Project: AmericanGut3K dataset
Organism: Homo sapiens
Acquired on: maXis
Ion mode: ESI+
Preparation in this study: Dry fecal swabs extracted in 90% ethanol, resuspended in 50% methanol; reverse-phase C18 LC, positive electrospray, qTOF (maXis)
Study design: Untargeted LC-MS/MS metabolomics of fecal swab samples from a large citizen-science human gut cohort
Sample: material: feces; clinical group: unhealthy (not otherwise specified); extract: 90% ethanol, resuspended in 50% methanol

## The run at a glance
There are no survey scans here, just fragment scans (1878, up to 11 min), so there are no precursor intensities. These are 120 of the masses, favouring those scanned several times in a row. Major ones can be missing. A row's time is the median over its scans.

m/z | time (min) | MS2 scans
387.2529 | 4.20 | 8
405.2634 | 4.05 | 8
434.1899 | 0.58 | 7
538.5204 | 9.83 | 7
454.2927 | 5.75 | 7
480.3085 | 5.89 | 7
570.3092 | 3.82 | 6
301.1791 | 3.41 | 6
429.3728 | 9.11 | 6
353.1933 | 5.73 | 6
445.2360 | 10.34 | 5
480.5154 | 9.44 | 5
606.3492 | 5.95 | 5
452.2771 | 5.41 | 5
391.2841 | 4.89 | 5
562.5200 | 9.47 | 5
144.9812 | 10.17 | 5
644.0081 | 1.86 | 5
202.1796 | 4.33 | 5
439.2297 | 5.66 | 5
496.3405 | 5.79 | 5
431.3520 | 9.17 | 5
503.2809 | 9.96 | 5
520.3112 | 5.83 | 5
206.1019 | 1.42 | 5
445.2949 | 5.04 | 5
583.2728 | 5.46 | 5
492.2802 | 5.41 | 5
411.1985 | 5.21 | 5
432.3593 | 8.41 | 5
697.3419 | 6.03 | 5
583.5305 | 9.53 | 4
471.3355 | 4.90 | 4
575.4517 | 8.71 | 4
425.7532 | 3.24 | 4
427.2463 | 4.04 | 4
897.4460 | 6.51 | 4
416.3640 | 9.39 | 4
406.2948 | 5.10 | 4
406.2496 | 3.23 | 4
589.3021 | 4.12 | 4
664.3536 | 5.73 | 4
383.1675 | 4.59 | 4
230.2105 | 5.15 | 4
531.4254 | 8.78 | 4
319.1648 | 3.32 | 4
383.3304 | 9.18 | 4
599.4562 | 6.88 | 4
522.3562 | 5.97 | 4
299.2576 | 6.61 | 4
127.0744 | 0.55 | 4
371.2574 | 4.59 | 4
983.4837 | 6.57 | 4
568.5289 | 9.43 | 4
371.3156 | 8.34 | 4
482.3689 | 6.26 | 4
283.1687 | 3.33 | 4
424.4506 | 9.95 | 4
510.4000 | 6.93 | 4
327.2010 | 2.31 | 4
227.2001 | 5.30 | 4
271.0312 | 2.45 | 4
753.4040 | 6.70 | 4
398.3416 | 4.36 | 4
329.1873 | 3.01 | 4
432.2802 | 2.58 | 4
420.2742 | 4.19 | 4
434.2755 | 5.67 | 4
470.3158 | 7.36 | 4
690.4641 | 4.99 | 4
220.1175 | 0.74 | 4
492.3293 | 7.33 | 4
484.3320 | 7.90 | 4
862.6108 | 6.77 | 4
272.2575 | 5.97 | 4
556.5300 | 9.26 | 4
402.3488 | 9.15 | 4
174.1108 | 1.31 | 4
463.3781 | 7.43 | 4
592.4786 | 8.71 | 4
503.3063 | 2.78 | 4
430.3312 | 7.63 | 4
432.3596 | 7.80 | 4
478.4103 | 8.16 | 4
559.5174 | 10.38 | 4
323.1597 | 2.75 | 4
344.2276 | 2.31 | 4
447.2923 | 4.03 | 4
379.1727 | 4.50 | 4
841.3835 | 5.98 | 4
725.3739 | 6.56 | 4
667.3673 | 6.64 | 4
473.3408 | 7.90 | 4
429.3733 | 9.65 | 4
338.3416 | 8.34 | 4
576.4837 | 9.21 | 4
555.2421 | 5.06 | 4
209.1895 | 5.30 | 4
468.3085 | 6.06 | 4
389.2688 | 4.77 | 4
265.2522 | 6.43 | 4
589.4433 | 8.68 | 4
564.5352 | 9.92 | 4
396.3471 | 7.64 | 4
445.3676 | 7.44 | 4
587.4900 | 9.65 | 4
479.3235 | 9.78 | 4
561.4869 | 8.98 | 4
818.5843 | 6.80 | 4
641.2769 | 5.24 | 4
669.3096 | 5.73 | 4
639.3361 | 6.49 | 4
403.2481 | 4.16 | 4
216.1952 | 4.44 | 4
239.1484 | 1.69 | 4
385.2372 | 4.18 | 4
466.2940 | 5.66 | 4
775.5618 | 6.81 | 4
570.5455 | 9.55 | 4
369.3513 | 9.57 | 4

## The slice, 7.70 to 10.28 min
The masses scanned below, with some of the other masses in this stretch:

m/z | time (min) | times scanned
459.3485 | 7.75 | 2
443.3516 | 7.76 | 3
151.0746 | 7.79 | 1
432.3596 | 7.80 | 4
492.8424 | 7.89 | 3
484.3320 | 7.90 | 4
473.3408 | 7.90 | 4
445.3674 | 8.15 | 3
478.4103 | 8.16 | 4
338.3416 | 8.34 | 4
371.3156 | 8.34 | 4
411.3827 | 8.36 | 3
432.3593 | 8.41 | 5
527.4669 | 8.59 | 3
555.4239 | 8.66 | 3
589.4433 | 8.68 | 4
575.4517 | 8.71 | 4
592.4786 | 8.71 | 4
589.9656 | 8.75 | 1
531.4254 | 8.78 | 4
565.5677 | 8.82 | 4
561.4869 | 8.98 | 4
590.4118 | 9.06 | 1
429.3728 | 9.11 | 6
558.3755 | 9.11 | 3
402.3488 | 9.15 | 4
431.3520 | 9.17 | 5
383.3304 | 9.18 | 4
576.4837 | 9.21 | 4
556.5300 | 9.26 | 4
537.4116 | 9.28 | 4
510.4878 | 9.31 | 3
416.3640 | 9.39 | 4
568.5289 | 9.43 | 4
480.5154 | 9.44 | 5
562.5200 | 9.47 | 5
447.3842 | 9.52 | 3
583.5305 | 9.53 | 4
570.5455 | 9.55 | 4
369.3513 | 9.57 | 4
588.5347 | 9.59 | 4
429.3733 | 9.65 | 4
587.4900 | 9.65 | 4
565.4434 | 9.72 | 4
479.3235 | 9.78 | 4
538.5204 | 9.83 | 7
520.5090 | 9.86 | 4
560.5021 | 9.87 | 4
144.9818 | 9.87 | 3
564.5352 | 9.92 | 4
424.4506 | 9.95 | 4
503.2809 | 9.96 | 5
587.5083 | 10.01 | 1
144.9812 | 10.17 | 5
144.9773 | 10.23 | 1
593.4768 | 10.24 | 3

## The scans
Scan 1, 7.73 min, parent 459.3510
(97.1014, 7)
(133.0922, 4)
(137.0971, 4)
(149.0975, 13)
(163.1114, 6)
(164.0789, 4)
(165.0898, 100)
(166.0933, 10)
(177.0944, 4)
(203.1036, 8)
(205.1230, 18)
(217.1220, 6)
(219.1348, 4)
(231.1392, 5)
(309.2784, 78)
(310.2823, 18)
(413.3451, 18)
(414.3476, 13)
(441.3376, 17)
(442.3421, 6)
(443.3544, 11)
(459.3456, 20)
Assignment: Mass differences fit H2O to 441.3376. By mass alone: 163.1114 C11H15O+. Candidate ion formulas, none certain: C26H51O4S+ 0.41.

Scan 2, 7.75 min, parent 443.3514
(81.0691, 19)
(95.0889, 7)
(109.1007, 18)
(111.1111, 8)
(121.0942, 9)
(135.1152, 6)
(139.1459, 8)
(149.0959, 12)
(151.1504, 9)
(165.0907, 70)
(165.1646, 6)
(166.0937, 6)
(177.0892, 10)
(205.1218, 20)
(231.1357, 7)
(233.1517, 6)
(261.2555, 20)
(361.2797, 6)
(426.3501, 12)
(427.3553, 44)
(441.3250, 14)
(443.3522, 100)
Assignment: Candidate ion formulas, none certain: C29H47O3+ 0.75. If C29H47O3+: fragment formulas: 261.2555 C19H33+, 233.1517 C15H21O2+, 231.1357 C15H19O2+, 205.1218 C13H17O2+, 177.0892 C11H13O2+, 165.0907 C10H13O2+, 149.0959 C10H13O+, 135.1152 C10H15+, 109.1007 C8H13+, 81.0691 C6H9+.

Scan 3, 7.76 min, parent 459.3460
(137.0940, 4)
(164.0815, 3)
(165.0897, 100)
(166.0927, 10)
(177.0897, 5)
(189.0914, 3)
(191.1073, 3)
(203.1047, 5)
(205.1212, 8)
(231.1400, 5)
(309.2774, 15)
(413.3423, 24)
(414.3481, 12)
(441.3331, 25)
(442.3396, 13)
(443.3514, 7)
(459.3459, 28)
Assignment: Ion formula C29H47O4+; adduct and structure open.
Peak assignments:
165.0897 C10H13O2+
177.0897 C11H13O2+
203.1047 C13H15O2+
205.1212 C13H17O2+
309.2774 C20H37O2+
414.3481 C28H46O2+•
441.3331 C29H45O3+ (H2O lost)
442.3396 C29H46O3+•
459.3459 C29H47O4+ precursor

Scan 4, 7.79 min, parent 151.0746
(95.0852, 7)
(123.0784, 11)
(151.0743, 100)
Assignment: Likely formula C9H10O2 ([M+H]+, ion C9H11O2+).

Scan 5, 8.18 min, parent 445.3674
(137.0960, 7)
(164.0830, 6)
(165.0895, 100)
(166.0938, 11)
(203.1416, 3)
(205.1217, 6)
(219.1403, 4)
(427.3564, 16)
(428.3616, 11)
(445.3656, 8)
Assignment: Ion formula C29H49O3+; adduct and structure open. Class: Prenol lipids.
Peak assignments:
137.0960 C9H13O+
165.0895 C10H13O2+
205.1217 C13H17O2+
427.3564 C29H47O2+ (H2O lost)
428.3616 C29H48O2+•
445.3656 C29H49O3+ precursor

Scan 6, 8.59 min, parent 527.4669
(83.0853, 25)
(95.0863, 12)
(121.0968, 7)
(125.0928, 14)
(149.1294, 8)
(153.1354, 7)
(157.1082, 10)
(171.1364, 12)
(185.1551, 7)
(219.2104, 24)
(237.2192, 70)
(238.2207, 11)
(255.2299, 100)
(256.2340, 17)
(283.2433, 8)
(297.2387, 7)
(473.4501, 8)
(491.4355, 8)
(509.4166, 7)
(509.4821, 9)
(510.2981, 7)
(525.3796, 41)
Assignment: Ion formula C32H63O5+; adduct and structure open.
Peak assignments:
83.0853 C6H11+
171.1364 C10H19O2+
219.2104 C16H27+
237.2192 C16H29O+
255.2299 C16H31O2+

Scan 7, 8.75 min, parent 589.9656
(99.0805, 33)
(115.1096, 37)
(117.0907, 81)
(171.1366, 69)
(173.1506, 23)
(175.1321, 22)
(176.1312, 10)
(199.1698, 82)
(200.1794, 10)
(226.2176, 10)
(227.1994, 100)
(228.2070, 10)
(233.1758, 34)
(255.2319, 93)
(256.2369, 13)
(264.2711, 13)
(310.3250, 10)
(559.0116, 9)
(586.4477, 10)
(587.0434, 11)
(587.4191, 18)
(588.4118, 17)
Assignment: By mass alone: 117.0907 C6H13O2+, 99.0805 C6H11O+.

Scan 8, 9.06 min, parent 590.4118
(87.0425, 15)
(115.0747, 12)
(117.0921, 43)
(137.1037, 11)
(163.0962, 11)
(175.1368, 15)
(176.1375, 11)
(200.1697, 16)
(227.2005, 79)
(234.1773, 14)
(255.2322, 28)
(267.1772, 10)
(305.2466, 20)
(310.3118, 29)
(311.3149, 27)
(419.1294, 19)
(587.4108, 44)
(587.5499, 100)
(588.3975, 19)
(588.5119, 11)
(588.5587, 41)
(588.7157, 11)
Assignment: By mass alone: 115.0747 C6H11O2+.

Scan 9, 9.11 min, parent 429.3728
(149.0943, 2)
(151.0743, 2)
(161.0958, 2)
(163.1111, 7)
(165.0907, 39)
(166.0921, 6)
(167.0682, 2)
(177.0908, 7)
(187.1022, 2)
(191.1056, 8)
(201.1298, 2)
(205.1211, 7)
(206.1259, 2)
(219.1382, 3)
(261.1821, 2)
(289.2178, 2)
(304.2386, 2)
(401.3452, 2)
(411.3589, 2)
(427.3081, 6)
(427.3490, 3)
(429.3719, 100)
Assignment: Ion formula C29H49O2+; adduct and structure open. Class: Prenol lipids.
Peak assignments:
149.0943 C10H13O+
151.0743 C9H11O2+
161.0958 C11H13O+
163.1111 C11H15O+
165.0907 C10H13O2+
177.0908 C11H13O2+
191.1056 C12H15O2+
205.1211 C13H17O2+
261.1821 C17H25O2+
411.3589 C29H47O+ (H2O lost)
429.3719 C29H49O2+ precursor
Candidates for C29H48O2 [M+H]+, with the chance of each:
Cc1c(C)c2c(c(C)c1O)CCC(C)(C=CCC(C)CCCC(C)CCCC(C)C)O2 26%
something else 74%

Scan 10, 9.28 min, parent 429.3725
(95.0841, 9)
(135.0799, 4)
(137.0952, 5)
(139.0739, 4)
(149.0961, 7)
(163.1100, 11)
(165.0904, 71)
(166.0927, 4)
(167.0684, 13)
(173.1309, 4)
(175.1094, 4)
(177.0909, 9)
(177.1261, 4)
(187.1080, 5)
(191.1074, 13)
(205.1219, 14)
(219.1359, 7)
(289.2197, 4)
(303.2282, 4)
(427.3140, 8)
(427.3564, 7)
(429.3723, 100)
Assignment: Ion formula C29H49O2+; adduct and structure open.
Peak assignments:
95.0841 C7H11+
135.0799 C9H11O+
137.0952 C9H13O+
139.0739 C8H11O2+
149.0961 C10H13O+
163.1100 C11H15O+
165.0904 C10H13O2+
173.1309 C13H17+
177.0909 C11H13O2+
177.1261 C12H17O+
205.1219 C13H17O2+
219.1359 C14H19O2+
429.3723 C29H49O2+ precursor

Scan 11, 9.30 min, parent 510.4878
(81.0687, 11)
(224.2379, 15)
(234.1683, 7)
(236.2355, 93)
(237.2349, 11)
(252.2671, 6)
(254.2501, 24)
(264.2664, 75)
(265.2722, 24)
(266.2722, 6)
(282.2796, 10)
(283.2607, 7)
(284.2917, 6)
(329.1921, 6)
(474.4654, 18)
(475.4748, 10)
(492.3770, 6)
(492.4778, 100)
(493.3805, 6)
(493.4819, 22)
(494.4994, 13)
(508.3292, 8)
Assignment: Lipid: Cer 32:1;O2 (C32H63NO3, [M+H]+). Only the total of carbons and double bonds is known.
Peak assignments:
81.0687 C6H9+
236.2355 C16H30N+
252.2671 C17H34N+
264.2664 C18H34N+
283.2607 C18H35O2+
284.2917 C18H38NO+
474.4654 C32H60NO+ (2 H2O lost)

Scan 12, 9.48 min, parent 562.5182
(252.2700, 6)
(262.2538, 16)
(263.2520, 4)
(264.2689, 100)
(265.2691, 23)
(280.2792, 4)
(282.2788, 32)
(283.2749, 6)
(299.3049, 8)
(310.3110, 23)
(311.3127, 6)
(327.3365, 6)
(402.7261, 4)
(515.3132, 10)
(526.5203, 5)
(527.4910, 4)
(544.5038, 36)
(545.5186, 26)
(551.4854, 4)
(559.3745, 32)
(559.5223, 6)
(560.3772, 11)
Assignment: ceramide; Cer 18:1;O2/18:2; C36H67NO3; [M+H]+. Double-bond positions are not determined.
Peak assignments:
282.2788 C18H36NO+
544.5038 C36H66NO2+ (H2O lost)

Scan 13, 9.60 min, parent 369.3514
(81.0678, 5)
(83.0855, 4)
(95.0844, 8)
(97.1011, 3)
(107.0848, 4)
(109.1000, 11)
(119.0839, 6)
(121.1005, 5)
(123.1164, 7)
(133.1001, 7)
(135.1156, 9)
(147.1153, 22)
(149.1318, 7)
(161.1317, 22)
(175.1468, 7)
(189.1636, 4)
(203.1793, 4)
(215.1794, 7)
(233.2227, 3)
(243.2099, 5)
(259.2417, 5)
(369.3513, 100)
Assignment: Ion formula C27H45+; adduct and structure open. Class: Steroids and steroid derivatives.
Peak assignments:
83.0855 C6H11+
95.0844 C7H11+
97.1011 C7H13+
107.0848 C8H11+
109.1000 C8H13+
119.0839 C9H11+
121.1005 C9H13+
123.1164 C9H15+
133.1001 C10H13+
135.1156 C10H15+
147.1153 C11H15+
149.1318 C11H17+
161.1317 C12H17+
175.1468 C13H19+
189.1636 C14H21+
203.1793 C15H23+
243.2099 C18H27+
259.2417 C19H31+
369.3513 C27H45+ precursor

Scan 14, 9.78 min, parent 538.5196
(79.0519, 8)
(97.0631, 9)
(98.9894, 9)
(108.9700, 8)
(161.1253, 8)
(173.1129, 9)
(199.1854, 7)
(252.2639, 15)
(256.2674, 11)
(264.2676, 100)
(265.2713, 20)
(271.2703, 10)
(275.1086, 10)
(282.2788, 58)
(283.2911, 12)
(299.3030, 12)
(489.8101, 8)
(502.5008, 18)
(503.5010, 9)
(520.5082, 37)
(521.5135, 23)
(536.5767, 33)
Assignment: The fragments point to ceramide: Cer 18:1;O2/16:0, C34H67NO3, [M+H]+.
Peak assignments:
264.2676 C18H34N+
282.2788 C18H36NO+
520.5082 C34H66NO2+ (H2O lost)

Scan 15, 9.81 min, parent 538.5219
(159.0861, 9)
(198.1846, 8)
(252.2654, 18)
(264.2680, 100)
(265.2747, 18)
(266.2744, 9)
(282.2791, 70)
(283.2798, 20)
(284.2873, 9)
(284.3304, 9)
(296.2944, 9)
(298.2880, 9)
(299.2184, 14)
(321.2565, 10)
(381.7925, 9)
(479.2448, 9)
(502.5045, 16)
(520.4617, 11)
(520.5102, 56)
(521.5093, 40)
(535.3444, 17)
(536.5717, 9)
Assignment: The fragments point to ceramide: Cer 18:1;O2/16:0, C34H67NO3, [M+H]+.
Peak assignments:
198.1846 C12H24NO+
264.2680 C18H34N+
284.3304 C19H42N+
296.2944 C19H38NO+

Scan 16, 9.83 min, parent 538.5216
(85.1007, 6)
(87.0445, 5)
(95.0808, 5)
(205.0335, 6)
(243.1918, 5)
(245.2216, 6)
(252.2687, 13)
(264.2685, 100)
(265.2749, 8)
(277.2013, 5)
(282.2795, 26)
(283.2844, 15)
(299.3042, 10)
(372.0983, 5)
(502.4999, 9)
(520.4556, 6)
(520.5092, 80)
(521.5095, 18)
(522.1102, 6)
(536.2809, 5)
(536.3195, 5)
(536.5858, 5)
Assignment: [M+H]+ of Cer 18:1;O2/16:0, C34H67NO3 (rule-based lipid annotation).
Peak assignments:
85.1007 C6H13+
87.0445 C4H7O2+

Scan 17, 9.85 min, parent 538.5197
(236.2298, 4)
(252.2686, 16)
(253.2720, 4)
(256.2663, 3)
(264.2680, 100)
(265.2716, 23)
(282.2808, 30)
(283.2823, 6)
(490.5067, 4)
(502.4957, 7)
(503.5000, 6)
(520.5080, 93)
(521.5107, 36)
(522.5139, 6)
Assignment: C34H67NO3, seen as [M+H]+: Cer 18:1;O2/16:0.
Peak assignments:
264.2680 C18H34N+
502.4957 C34H64NO+ (2 H2O lost)
520.5080 C34H66NO2+ (H2O lost)

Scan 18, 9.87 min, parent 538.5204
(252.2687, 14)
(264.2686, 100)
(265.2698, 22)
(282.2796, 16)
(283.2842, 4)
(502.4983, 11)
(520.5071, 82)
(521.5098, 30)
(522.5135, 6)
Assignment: Lipid: Cer 18:1;O2/16:0 (C34H67NO3, [M+H]+).
Peak assignments:
520.5071 C34H66NO2+ (H2O lost)

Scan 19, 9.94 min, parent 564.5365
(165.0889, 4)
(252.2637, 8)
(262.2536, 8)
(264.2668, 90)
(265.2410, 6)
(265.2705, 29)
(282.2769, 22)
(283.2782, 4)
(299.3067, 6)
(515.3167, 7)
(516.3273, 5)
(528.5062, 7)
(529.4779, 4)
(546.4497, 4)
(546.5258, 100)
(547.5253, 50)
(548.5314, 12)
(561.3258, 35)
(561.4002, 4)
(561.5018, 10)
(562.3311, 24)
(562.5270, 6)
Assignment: The fragments point to ceramide: Cer 18:1;O2/18:1, C36H69NO3, [M+H]+.
Peak assignments:
264.2668 C18H34N+
282.2769 C18H36NO+

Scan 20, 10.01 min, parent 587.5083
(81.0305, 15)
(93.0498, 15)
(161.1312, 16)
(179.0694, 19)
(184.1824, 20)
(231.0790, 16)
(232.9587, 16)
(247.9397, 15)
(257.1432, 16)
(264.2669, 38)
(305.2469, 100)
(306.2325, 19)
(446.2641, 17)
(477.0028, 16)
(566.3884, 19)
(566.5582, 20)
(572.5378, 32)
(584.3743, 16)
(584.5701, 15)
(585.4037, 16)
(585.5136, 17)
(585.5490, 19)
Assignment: Best ion formula, uncertain: C35H68N2NaO3+. Another ion of the same compound would help confirm this.

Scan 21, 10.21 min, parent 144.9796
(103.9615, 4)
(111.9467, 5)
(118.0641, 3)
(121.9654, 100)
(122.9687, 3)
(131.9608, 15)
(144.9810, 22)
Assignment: Reads as inorganic or metal-containing ion. This scan alone may not settle the call.

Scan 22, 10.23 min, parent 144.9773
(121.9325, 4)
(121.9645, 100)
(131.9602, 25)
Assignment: Reads as inorganic or metal-containing ion. This scan alone may not settle the call.

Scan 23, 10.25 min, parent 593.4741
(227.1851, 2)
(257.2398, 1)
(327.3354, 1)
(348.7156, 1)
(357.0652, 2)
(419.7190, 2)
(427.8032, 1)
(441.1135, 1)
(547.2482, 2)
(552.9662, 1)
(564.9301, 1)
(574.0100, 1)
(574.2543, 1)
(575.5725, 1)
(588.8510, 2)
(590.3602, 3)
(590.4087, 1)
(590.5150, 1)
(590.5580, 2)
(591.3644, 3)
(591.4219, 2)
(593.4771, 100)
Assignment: Best ion formula, uncertain: C36H65O6+. This scan alone may not settle the call.

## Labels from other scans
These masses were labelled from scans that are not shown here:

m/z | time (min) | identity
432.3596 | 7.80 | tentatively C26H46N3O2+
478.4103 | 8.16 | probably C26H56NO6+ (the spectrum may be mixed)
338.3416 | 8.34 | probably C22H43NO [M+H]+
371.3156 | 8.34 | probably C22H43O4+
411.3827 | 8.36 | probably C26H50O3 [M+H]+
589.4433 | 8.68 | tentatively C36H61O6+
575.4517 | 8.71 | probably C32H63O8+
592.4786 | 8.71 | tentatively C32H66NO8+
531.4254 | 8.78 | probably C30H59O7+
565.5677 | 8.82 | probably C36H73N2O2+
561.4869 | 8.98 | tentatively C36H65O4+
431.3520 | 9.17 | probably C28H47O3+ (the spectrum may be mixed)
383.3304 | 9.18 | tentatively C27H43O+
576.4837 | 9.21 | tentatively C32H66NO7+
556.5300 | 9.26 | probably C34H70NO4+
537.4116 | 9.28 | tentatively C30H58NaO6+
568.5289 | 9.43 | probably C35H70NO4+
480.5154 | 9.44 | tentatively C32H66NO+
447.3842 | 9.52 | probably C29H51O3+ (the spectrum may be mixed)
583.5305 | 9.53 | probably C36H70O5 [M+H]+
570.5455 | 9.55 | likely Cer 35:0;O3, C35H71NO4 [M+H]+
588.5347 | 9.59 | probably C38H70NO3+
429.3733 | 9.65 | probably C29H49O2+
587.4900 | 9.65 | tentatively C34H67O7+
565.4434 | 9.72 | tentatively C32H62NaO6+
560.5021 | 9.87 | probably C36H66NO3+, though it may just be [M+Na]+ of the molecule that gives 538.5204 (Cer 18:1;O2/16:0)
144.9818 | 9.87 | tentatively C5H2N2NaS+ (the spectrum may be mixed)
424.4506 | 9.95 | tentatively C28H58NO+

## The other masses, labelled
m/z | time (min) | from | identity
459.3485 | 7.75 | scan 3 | C29H47O4+
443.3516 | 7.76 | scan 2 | unlabelled
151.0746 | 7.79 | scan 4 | probably C9H10O2 [M+H]+
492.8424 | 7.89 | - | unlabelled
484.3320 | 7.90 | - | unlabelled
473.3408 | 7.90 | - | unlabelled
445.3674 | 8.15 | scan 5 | C29H49O3+
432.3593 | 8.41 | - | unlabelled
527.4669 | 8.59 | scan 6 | C32H63O5+
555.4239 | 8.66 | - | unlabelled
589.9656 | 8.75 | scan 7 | unlabelled
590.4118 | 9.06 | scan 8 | unlabelled
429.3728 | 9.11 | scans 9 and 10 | C29H49O2+
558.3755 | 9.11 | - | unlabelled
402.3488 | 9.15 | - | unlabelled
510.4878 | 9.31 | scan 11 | Cer 32:1;O2, C32H63NO3 [M+H]+
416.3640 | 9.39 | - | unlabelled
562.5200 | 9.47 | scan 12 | Cer 18:1;O2/18:2, C36H67NO3 [M+H]+
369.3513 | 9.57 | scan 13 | C27H45+
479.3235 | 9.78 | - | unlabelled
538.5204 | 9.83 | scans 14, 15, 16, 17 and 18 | Cer 18:1;O2/16:0, C34H67NO3 [M+H]+
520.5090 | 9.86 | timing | probably [M+H-H2O]+ of the molecule that gives 538.5204 (Cer 18:1;O2/16:0)
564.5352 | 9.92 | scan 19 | Cer 18:1;O2/18:1, C36H69NO3 [M+H]+
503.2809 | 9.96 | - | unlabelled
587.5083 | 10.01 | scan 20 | tentatively C35H68N2NaO3+
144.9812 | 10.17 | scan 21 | probably an inorganic or metal-containing ion
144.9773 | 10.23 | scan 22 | probably an inorganic or metal-containing ion
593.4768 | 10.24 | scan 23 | tentatively C36H65O6+

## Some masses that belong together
- At 9.83 min, 2 masses probably come from one molecule, Cer 18:1;O2/16:0 (C34H67NO3): 538.5204 [M+H]+ and 520.5090 [M+H-H2O]+.